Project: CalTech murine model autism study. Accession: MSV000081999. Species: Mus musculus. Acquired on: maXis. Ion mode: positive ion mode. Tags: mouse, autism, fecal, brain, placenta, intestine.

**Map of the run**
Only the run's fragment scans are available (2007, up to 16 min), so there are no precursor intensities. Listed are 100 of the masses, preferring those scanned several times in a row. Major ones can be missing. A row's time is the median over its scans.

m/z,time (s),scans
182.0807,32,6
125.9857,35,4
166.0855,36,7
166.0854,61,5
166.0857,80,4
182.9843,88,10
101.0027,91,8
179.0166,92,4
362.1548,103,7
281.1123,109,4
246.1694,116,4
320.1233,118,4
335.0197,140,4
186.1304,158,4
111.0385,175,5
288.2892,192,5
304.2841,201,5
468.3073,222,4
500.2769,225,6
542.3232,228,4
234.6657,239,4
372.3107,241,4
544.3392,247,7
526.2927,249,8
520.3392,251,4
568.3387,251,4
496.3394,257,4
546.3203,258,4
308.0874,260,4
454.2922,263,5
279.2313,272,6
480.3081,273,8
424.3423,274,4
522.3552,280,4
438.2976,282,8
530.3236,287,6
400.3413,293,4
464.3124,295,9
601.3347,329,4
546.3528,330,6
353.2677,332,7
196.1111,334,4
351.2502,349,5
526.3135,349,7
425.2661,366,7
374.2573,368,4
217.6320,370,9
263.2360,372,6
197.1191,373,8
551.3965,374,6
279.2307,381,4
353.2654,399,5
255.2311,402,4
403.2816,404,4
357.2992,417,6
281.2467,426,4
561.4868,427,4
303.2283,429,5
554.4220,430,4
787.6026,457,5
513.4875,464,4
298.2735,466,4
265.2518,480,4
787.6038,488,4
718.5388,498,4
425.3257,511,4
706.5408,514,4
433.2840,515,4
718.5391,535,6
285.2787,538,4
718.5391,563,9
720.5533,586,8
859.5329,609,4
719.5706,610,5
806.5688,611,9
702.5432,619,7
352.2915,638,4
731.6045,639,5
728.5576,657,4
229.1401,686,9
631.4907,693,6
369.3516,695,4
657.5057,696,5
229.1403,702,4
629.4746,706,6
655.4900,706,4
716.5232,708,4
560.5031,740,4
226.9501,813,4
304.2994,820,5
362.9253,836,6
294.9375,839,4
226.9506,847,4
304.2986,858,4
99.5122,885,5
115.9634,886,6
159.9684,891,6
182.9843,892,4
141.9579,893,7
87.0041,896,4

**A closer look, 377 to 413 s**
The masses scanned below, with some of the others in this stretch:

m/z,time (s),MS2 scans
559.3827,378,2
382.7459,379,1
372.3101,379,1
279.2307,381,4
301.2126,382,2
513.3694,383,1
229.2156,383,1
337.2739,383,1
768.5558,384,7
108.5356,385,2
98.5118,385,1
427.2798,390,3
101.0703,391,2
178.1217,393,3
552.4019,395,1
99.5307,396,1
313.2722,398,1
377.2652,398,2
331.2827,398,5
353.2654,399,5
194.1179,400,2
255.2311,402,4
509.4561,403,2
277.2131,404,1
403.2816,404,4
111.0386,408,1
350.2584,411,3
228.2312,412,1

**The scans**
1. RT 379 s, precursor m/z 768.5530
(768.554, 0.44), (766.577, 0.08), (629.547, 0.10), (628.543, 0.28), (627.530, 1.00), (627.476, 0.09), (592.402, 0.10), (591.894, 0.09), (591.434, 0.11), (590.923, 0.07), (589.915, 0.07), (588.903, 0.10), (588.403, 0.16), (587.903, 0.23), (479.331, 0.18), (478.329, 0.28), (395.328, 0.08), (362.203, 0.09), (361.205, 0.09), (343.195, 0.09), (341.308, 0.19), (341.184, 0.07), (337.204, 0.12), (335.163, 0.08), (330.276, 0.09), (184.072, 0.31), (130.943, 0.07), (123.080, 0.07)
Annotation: Composition C43H79NO8P+; not identified further. (p = 0.97).
Annotated peaks:
  m/z 768.554 C43H79NO8P+ precursor
  m/z 628.543 C37H75NO4P+
  m/z 627.530 C41H71O4+
  m/z 627.476 C36H68O6P+
  m/z 591.434 C32H64O7P+
  m/z 588.403 C31H59NO7P+
  m/z 479.331 C28H48O4P+
  m/z 478.329 C24H49NO6P+
  m/z 184.072 C5H15NO4P+
  m/z 123.080 C8H11O+

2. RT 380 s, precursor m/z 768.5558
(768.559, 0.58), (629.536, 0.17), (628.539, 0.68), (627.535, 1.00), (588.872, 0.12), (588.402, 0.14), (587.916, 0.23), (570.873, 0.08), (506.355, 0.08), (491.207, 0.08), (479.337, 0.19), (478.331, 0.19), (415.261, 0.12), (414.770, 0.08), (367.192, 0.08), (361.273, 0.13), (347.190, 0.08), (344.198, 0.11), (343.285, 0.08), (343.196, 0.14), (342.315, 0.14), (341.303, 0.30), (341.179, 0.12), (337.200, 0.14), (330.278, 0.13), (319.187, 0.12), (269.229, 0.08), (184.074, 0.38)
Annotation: Best ion formula, uncertain: C43H79NO8P+. (p = 0.82).
Annotated peaks:
  m/z 768.559 C43H79NO8P+ precursor
  m/z 628.539 C37H75NO4P+
  m/z 627.535 C41H71O4+
  m/z 588.402 C31H59NO7P+
  m/z 478.331 C24H49NO6P+
  m/z 361.273 C23H37O3+
  m/z 343.285 C20H39O4+
  m/z 342.315 C24H40N+
  m/z 341.303 C21H41O3+
  m/z 337.200 C19H29O5+
  m/z 330.278 C22H36NO+
  m/z 319.187 C19H27O4+
  m/z 184.074 C5H15NO4P+

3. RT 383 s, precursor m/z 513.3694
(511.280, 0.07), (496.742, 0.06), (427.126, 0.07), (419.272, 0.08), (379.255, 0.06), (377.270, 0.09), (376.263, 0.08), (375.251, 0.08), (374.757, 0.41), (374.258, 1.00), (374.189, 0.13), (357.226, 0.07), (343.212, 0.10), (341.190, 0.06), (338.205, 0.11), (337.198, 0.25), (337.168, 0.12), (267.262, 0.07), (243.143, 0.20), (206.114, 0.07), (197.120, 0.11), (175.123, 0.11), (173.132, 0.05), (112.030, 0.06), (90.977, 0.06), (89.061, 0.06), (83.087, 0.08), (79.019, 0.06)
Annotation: Fragments with one fitting formula: 173.132 C13H17+, 83.087 C6H11+.

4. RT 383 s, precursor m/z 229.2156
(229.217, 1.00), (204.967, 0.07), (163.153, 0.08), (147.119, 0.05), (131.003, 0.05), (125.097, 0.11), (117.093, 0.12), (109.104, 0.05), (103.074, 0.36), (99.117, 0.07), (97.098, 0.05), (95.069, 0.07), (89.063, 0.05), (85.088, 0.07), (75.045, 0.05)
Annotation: Likely formula C14H28O2 ([M+H]+, ion C14H29O2+).

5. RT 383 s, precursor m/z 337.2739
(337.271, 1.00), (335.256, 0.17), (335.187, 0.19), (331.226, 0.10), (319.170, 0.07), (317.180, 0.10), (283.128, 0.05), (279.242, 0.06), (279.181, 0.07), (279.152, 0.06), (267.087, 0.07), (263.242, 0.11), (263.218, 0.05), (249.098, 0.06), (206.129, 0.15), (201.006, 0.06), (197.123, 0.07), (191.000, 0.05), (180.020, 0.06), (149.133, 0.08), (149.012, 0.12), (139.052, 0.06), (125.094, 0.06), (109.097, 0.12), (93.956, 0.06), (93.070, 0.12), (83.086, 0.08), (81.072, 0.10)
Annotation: Best ion formula, uncertain: C21H37O3+.

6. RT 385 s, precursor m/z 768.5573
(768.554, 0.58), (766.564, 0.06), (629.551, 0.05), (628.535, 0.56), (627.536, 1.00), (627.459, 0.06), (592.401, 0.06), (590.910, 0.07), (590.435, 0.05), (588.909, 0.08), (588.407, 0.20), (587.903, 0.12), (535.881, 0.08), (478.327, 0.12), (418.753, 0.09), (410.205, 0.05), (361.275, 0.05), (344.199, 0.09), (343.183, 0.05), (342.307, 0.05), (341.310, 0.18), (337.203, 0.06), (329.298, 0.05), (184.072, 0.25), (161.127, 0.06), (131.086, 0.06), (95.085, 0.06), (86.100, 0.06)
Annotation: Best ion formula, uncertain: C43H79NO8P+. (p = 0.83). Likely class: Glycerophospholipids.
Annotated peaks:
  m/z 768.554 C43H79NO8P+ precursor
  m/z 629.551 C41H73O4+
  m/z 627.536 C41H71O4+
  m/z 592.401 C30H59NO8P+
  m/z 590.435 C35H61NO4P+
  m/z 478.327 C24H49NO6P+
  m/z 184.072 C5H15NO4P+
  m/z 131.086 C10H11+
  m/z 95.085 C7H11+

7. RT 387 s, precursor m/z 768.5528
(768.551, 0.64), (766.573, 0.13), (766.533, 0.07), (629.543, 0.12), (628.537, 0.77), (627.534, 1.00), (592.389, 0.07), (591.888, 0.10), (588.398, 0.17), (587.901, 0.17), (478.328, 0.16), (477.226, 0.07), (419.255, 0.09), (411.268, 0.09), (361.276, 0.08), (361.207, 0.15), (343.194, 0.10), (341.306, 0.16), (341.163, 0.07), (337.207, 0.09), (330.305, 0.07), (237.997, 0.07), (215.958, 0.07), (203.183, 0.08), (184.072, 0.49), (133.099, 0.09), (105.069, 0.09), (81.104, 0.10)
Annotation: Composition C43H79NO8P+; not identified further. (p = 0.98). Likely class: Glycerophospholipids.
Annotated peaks:
  m/z 768.551 C43H79NO8P+ precursor
  m/z 628.537 C37H75NO4P+
  m/z 627.534 C41H71O4+
  m/z 588.398 C31H59NO7P+
  m/z 478.328 C24H49NO6P+
  m/z 184.072 C5H15NO4P+
  m/z 105.069 C8H9+

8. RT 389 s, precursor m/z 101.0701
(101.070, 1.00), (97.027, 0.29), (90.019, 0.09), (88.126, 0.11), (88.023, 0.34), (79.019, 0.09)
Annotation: Best ion formula, uncertain: C4H9N2O+.

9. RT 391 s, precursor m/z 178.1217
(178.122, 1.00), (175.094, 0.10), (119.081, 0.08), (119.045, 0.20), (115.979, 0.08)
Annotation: Composition C11H16NO+; not identified further. This scan alone may not settle the call.

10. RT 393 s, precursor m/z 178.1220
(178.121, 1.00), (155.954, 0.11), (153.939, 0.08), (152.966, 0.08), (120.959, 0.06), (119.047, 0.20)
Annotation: Best ion formula, uncertain: C11H16NO+. This scan alone may not settle the call.

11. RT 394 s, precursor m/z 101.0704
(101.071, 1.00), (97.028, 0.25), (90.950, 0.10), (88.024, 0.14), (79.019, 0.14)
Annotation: Likely formula C4H8N2O ([M+H]+, ion C4H9N2O+).

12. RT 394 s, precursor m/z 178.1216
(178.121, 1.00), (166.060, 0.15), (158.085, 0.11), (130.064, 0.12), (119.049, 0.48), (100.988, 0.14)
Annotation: Likely formula C11H15NO ([M+H]+, ion C11H16NO+). (p = 0.89).
Annotated peaks:
  m/z 178.121 C11H16NO+ precursor
  m/z 130.064 C9H8N+
  m/z 119.049 C8H7O+

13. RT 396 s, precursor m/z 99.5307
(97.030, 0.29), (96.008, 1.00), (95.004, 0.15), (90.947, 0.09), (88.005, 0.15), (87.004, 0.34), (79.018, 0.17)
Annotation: No annotation.

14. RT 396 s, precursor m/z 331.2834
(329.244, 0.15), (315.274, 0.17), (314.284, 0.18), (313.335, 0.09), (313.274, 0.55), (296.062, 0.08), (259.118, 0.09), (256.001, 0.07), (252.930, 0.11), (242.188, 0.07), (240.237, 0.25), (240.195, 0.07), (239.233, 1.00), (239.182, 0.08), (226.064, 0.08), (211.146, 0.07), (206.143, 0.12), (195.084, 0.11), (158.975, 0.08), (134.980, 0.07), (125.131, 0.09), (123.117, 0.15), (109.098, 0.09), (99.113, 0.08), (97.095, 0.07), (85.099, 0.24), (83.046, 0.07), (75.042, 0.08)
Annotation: Likely formula C19H38O4 ([M+H]+, ion C19H39O4+). Some main peaks are unassigned, so the spectrum may be mixed.

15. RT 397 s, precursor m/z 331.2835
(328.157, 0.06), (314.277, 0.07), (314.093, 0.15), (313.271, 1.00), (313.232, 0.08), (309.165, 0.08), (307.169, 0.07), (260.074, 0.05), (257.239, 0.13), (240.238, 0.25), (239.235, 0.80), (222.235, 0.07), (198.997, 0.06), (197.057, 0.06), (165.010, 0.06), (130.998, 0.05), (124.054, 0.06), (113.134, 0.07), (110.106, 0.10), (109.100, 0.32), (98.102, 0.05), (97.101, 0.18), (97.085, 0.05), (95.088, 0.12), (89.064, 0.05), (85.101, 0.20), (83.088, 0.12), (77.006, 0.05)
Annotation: Likely formula C19H38O4 ([M+H]+, ion C19H39O4+). (p = 0.84).
Annotated peaks:
  m/z 313.271 C19H37O3+
  m/z 239.235 C16H31O+
  m/z 113.134 C8H17+
  m/z 109.100 C8H13+
  m/z 97.101 C7H13+
  m/z 85.101 C6H13+

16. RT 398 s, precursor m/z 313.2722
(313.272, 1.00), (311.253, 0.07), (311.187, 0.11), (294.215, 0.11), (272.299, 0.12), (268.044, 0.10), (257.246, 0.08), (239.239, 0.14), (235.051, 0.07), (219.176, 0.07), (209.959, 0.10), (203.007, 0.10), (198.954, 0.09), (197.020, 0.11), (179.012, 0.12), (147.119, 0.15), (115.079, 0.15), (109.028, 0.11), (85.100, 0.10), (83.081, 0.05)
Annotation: Best ion formula, uncertain: C19H37O3+. This ion alone may not settle the call.

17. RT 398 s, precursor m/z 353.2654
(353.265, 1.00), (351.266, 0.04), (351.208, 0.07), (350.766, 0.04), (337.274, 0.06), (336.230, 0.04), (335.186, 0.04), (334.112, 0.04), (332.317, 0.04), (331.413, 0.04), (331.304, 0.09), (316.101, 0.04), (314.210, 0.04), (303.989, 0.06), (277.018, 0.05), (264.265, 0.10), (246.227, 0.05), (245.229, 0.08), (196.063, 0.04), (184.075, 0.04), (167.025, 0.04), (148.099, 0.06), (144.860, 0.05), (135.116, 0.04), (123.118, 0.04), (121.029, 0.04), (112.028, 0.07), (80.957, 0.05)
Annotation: Appears at about the same time as scan 14, and together they fit one molecule, C19H38O4, as [M+H]+ there and [M+Na]+ here. From this scan alone: Fragments with one fitting formula: 135.116 C10H15+, 123.118 C9H15+.

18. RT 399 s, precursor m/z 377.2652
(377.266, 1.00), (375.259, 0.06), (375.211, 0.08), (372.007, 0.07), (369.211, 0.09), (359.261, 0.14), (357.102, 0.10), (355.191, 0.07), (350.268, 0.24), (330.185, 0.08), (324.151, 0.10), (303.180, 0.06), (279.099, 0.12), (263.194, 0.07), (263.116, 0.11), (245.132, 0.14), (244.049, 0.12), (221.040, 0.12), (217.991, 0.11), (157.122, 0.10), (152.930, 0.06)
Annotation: Composition C21H38NaO4+; not identified further. This ion alone may not settle the call. Some main peaks are unassigned, so the spectrum may be mixed.

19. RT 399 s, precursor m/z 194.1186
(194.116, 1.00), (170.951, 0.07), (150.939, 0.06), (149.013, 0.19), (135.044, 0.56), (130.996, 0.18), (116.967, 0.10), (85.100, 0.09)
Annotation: Best ion formula, uncertain: C11H16NO2+. This scan alone may not settle the call. (p = 0.77).
Annotated peaks:
  m/z 194.116 C11H16NO2+ precursor
  m/z 135.044 C8H7O2+
  m/z 85.100 C6H13+

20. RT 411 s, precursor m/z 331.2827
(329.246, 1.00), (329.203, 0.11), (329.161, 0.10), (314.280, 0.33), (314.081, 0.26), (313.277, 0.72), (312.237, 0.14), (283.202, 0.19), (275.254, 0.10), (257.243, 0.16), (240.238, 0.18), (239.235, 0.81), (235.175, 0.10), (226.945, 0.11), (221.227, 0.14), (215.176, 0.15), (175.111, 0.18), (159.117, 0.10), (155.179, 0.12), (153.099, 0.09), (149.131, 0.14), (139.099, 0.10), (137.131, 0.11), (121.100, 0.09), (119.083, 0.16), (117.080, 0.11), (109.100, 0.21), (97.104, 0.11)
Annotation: Composition C19H39O4+; not identified further.

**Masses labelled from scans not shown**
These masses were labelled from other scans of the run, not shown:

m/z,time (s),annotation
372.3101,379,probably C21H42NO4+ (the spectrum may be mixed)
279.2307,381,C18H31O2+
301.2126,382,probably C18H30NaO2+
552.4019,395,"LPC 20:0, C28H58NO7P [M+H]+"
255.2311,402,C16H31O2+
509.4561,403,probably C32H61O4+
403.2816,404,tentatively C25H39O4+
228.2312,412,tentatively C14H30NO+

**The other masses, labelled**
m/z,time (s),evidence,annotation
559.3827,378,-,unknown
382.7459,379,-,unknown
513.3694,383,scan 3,unknown
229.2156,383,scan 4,probably C14H28O2 [M+H]+
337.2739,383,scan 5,tentatively C21H37O3+
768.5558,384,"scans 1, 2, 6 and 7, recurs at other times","C43H79NO8P+ (perhaps background, or a peak's tail)"
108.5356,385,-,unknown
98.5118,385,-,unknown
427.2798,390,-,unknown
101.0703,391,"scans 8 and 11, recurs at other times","probably C4H8N2O [M+H]+ (perhaps background, or a peak's tail)"
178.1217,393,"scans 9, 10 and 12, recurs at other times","probably C11H15NO [M+H]+ (perhaps background, or a peak's tail)"
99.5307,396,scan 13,unknown
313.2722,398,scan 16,tentatively C19H37O3+
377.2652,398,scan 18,probably C21H38NaO4+ (the spectrum may be mixed)
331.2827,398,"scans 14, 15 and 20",probably C19H38O4 [M+H]+ (the spectrum may be mixed)
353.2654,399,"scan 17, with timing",probably [M+Na]+ of the molecule that gives 331.2827 (C19H38O4)
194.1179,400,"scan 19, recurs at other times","tentatively C11H16NO2+ (perhaps background, or a peak's tail)"
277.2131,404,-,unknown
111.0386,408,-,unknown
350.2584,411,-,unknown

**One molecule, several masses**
- At 398 s, 2 masses probably come from one molecule, C19H38O4: 331.2827 [M+H]+ and 353.2654 [M+Na]+.